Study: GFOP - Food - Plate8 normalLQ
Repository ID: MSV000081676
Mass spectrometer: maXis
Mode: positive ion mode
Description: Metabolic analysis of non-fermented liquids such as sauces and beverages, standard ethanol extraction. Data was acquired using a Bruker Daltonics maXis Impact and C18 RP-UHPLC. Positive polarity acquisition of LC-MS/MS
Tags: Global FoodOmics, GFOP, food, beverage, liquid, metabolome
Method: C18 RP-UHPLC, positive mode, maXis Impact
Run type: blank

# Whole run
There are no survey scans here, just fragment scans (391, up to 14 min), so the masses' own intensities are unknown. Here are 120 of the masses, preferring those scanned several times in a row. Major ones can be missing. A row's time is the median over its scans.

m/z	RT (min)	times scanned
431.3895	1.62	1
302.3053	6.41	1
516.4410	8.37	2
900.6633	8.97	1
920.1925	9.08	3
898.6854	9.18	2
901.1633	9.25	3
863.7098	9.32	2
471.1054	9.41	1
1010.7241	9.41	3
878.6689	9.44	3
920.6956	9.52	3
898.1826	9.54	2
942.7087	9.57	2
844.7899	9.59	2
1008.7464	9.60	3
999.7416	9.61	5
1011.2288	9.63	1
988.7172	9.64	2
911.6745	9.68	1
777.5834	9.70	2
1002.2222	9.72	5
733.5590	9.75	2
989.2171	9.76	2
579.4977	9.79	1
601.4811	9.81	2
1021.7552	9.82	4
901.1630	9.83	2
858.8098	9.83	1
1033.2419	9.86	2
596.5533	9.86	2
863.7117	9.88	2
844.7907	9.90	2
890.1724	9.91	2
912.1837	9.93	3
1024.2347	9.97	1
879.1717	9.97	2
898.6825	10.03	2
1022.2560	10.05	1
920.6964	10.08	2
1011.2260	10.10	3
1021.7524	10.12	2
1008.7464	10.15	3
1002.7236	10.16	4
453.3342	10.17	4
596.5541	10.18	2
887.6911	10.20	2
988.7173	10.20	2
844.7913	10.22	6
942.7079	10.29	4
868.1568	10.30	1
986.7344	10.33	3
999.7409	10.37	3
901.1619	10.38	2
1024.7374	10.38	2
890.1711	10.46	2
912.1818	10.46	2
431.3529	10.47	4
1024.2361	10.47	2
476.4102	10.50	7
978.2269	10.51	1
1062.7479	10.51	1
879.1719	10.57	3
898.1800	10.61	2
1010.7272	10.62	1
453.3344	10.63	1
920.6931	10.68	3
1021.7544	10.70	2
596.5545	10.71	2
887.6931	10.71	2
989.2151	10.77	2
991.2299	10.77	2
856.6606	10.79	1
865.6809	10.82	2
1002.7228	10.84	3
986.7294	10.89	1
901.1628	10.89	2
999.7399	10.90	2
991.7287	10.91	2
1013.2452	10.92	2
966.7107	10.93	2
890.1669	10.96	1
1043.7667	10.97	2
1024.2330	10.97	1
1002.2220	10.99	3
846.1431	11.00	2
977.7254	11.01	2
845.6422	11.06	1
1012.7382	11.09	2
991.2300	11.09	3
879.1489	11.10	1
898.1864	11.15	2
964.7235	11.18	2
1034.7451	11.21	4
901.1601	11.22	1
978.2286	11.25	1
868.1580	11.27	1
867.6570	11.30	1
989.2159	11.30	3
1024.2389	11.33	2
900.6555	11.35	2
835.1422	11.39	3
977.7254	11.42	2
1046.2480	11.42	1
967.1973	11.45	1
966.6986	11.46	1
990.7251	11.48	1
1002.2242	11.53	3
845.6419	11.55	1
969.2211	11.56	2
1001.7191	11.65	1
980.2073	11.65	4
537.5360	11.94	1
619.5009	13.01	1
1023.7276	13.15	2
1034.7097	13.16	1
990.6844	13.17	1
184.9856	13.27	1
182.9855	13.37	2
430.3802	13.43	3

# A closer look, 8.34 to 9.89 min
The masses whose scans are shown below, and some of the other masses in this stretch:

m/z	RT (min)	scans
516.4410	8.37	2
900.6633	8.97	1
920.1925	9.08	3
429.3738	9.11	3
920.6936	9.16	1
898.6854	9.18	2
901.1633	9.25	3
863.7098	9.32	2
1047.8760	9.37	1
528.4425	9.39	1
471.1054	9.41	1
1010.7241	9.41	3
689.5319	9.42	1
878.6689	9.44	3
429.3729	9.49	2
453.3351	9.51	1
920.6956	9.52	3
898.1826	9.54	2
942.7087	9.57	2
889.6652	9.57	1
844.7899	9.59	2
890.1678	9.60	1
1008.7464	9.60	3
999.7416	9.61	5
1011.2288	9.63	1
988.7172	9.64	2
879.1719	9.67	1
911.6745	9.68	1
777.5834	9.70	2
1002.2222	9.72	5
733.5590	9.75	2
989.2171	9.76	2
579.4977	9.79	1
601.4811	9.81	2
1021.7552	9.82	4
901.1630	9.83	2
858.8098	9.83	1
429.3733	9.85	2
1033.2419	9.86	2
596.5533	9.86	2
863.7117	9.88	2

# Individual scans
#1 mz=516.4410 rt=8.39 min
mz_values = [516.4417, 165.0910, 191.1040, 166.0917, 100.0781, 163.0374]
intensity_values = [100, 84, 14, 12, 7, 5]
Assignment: Ranked ion formulas (unconfirmed): C33H58NO3+ 0.49.

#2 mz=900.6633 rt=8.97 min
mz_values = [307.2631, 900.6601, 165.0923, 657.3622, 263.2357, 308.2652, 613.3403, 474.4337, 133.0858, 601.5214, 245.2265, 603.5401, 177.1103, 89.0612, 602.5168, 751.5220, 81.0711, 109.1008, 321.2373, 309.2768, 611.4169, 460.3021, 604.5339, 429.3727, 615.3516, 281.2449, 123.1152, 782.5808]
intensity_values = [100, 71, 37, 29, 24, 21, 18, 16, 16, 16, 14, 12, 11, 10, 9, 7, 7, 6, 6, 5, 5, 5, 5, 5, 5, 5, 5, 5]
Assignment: Ion formula probably C46H94NO15+. This spectrum alone may not be enough to confirm it.
Peak formulas, by exact mass: 81.0711: C6H9+ | 109.1008: C8H13+ | 429.3727: C29H49O2+ | 460.3021: C34H38N+ | 474.4337: C31H56NO2+ | 782.5808: C44H80NO10+ | 900.6601: C46H94NO15+ precursor
Candidates for C46H90O15 [M+NH4]+, with the chance of each: 0.10 CCCCCCCCCCCCCC(=O)OCCOCCOCCOCCOCCOCCOCCOCCOCCOCCOCCOCCOC(=O)CCCCCCC (in silico) | 0.90 none of these

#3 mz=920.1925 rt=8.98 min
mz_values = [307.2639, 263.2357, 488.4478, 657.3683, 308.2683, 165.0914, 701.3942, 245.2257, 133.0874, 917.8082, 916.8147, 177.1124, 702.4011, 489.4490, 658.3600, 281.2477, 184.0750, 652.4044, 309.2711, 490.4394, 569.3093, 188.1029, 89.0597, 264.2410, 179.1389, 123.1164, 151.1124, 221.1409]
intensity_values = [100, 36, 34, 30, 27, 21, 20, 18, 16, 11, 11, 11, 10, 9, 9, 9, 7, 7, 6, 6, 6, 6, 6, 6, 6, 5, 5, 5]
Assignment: Small ions: 151.1124 C10H15O+, 123.1164 C9H15+, 89.0597 C4H9O2+.

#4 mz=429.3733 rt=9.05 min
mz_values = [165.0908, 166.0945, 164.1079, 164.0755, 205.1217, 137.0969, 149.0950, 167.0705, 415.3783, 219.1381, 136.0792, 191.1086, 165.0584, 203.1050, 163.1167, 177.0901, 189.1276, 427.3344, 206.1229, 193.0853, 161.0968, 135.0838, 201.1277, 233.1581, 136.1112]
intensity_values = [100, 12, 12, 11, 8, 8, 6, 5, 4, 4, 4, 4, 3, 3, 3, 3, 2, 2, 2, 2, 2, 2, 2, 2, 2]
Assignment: Composition C29H49O2+; not identified further. A better scan would help confirm this.
Peak formulas, by exact mass: 137.0969: C9H13O+ | 205.1217: C13H17O2+

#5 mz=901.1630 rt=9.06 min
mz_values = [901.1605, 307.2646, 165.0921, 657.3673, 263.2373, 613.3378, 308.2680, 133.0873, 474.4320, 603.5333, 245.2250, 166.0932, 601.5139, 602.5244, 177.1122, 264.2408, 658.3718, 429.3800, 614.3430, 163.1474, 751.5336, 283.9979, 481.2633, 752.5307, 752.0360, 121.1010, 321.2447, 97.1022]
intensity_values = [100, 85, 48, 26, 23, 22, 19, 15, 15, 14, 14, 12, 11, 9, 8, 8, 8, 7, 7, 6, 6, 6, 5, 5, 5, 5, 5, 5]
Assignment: Small ions: 121.1010 C9H13+, 97.1022 C7H13+.

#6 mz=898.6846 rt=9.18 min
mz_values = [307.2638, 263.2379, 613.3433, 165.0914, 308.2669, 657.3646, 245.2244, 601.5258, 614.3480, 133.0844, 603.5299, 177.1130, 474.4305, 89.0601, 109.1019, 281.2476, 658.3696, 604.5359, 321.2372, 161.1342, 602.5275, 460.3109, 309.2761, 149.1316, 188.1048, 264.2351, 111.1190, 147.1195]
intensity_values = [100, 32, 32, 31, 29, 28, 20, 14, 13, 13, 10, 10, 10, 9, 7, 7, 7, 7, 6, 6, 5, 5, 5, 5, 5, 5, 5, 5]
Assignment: Small ions: 109.1019 C8H13+, 89.0601 C4H9O2+.

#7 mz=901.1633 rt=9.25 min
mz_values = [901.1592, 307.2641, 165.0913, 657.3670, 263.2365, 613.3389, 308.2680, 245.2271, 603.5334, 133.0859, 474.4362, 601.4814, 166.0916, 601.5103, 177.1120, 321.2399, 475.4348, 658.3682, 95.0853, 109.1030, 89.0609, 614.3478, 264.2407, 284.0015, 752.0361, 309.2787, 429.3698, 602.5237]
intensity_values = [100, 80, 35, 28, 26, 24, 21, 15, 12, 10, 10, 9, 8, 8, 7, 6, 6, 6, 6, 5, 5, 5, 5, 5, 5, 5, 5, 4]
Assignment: Small ions: 95.0853 C7H11+, 89.0609 C4H9O2+.

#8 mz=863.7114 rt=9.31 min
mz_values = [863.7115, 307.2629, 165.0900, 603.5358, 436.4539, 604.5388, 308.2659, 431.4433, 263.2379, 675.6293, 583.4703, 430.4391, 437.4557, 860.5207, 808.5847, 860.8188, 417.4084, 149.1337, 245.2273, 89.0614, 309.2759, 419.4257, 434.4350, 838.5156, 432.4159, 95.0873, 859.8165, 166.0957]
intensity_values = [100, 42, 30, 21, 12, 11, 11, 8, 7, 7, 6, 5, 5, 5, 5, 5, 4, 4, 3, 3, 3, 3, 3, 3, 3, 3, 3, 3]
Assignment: Small ions: 149.1337 C11H17+.

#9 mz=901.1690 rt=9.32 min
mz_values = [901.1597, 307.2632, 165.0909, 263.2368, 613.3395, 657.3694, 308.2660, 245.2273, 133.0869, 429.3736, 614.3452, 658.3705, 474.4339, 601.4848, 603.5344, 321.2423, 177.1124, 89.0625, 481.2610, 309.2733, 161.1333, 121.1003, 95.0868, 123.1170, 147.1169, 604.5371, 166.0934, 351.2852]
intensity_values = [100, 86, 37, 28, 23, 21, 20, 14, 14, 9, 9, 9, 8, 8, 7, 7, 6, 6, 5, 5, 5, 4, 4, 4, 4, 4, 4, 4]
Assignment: Small ions: 161.1333 C12H17+, 123.1170 C9H15+, 95.0868 C7H11+.

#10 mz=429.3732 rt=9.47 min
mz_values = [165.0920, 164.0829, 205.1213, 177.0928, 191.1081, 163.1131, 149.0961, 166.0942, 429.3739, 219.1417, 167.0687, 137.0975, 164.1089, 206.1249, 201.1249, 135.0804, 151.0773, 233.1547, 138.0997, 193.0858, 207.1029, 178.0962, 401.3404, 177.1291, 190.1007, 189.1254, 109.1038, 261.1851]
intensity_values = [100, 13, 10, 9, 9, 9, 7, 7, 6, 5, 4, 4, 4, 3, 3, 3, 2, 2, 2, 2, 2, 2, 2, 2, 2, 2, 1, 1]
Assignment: C29H49O2+; most likely C29H48O2 as [M+H]+. No structure assigned. Likely class: Prenol lipids. A better scan would help confirm this.
Peak formulas, by exact mass: 149.0961: C10H13O+ | 163.1131: C11H15O+ | 164.0829: C10H12O2+• | 191.1081: C12H15O2+ | 429.3739: C29H49O2+ precursor
Candidates for C29H48O2 [M+H]+, with the chance of each: 0.17 Cc1c(C)c2c(c(C)c1O)CCC(C)(C=CCC(C)CCCC(C)CCCC(C)C)O2 | 0.05 Cc1c(C)c2c(c(C)c1O)CCC(C)(CCCC(C)CCCC(C)CCC1CC1C)O2 | 0.04 C=C(C)C(CCC(C)CCCC(C)C)CCC1(C)CCc2c(C)c(O)c(C)c(C)c2O1 | 0.03 CCCCCCCCCCCCCC=CCC1(C)CCc2c(C)c(O)c(C)c(C)c2O1 | 0.71 none of these

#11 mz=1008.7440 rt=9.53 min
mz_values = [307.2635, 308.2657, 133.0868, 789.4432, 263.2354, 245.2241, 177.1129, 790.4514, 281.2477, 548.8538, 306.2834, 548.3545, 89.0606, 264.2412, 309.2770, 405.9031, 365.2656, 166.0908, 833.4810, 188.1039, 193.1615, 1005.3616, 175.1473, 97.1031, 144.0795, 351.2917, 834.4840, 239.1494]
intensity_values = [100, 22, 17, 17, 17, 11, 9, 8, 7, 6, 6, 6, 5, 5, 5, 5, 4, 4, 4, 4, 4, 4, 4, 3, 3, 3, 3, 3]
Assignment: Small ions: 89.0606 C4H9O2+.

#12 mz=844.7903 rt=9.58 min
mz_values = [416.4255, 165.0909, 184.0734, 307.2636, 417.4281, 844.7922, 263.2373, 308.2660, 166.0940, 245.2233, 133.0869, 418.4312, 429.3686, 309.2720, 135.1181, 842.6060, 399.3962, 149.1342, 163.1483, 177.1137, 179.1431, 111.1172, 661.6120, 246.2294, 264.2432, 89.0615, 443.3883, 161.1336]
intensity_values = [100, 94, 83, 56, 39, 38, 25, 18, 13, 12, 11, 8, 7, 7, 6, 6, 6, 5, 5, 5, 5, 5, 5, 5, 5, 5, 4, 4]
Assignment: Small ions: 163.1483 C12H19+, 135.1181 C10H15+, 111.1172 C8H15+.

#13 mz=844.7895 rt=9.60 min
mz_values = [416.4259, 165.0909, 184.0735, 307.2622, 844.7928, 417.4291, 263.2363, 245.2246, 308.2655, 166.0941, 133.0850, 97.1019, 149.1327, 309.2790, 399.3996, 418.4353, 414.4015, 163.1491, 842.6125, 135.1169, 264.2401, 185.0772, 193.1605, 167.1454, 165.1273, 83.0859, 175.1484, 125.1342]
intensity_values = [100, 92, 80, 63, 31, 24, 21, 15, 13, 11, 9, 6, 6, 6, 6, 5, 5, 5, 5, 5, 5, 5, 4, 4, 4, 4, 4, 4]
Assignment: Small ions: 163.1491 C12H19+, 149.1327 C11H17+, 135.1169 C10H15+, 97.1019 C7H13+.

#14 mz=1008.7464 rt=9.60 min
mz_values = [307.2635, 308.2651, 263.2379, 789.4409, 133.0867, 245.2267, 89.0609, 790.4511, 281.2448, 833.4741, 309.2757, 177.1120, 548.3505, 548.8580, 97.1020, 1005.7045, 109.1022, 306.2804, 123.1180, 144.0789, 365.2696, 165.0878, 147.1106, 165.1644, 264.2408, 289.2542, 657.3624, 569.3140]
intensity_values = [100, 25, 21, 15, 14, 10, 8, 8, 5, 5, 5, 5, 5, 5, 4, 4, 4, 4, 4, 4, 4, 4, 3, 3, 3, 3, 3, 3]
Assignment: Small ions: 89.0609 C4H9O2+.

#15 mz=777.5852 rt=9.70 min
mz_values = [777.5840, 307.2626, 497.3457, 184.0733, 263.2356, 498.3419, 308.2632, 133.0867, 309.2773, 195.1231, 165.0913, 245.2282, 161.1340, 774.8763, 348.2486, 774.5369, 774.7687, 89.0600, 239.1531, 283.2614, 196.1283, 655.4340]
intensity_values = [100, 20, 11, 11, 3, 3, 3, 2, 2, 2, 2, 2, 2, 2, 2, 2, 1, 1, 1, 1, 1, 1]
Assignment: Small ions: 89.0600 C4H9O2+.

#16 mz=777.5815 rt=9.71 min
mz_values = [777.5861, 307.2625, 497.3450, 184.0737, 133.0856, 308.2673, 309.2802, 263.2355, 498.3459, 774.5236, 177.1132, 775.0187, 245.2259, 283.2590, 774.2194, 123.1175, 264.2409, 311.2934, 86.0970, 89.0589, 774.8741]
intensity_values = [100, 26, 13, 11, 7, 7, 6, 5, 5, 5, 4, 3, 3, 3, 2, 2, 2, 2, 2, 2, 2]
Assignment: Small ions: 123.1175 C9H15+, 86.0970 C5H12N+.

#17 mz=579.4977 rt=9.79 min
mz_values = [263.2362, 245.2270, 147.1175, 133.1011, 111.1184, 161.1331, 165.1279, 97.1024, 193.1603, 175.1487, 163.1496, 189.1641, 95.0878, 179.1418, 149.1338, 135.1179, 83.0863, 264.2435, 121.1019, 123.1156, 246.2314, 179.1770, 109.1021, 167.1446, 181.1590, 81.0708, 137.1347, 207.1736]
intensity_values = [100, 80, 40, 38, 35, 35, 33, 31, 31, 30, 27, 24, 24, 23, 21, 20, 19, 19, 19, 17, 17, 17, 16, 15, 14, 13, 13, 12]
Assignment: Ion formula probably C36H67O5+.
Peak formulas, by exact mass: 81.0708: C6H9+ | 83.0863: C6H11+ | 97.1024: C7H13+ | 109.1021: C8H13+ | 121.1019: C9H13+ | 135.1179: C10H15+ | 147.1175: C11H15+ | 149.1338: C11H17+ | 161.1331: C12H17+ | 163.1496: C12H19+ | 165.1279: C11H17O+ | 175.1487: C13H19+ | 181.1590: C12H21O+ | 189.1641: C14H21+ | 193.1603: C13H21O+
Candidates for C36H66O5 [M+H]+, with the chance of each: 0.16 CCCCCCC(O)CC=CCCCCCCCC(=O)OC(CC=CCCCCCCCC(=O)O)CCCCCC | 0.07 CCCCCCC(O)CC=CCCCCCCCC(=O)OC(=O)CCCCCCCC=CCC(O)CCCCCC | 0.05 CCCCCCC(CC=CCCCCCCCC(=O)O)OC(CC=CCCCCCCCC(=O)O)CCCCCC | 0.03 10-[(Z)-10-hydroxyoctadec-12-enoyl]oxyoctadec-12-enoic acid, CCCCCC=CCC(O)CCCCCCCCC(=O)OC(CC=CCCCCC)CCCCCCCCC(=O)O | 0.69 none of these

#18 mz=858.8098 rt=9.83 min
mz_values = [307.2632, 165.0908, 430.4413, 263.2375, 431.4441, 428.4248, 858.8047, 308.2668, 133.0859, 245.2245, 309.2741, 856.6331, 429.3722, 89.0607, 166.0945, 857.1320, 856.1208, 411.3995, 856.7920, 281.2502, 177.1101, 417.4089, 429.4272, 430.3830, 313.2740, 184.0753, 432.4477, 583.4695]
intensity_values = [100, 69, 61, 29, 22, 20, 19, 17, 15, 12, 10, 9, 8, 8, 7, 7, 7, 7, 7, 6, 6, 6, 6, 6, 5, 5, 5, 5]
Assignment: Small ions: 89.0607 C4H9O2+.

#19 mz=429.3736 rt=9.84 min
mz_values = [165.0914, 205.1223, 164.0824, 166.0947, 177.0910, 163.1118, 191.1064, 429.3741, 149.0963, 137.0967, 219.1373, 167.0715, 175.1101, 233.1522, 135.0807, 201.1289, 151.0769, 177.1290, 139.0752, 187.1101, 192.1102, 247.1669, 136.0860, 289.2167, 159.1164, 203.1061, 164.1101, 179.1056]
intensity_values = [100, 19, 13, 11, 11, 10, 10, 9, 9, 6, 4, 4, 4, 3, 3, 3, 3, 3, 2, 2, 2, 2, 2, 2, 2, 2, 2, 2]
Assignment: C29H49O2+; most likely C29H48O2 as [M+H]+. No structure assigned. Likely class: Prenol lipids.
Peak formulas, by exact mass: 137.0967: C9H13O+ | 149.0963: C10H13O+ | 163.1118: C11H15O+ | 177.0910: C11H13O2+ | 191.1064: C12H15O2+ | 205.1223: C13H17O2+ | 219.1373: C14H19O2+ | 429.3741: C29H49O2+ precursor

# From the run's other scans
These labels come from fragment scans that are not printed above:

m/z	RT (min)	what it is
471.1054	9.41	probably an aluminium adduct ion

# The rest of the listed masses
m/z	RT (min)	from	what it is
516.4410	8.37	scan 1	unknown
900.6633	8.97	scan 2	tentatively C46H94NO15+
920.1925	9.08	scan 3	unknown
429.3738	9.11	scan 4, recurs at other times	probably C29H49O2+ (perhaps background, or a peak's tail)
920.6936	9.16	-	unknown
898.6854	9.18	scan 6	unknown
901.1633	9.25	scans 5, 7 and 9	unknown
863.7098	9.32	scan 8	unknown
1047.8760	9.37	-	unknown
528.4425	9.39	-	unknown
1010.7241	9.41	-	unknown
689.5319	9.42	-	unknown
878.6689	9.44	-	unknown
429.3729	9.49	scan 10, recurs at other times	probably C29H48O2 [M+H]+ (perhaps background, or a peak's tail)
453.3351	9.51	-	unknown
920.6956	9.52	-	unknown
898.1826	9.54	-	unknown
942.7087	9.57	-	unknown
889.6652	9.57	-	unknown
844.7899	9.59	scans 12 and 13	unknown
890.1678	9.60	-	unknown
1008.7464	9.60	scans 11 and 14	unknown
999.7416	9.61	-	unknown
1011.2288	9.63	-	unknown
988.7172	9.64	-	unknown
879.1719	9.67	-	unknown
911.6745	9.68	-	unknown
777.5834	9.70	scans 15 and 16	unknown
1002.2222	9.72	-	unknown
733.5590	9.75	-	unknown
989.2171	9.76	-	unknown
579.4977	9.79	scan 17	tentatively C36H67O5+
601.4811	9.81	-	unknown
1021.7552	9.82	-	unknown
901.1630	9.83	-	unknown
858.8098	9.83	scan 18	unknown
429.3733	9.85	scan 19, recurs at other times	probably C29H48O2 [M+H]+ (perhaps background, or a peak's tail)
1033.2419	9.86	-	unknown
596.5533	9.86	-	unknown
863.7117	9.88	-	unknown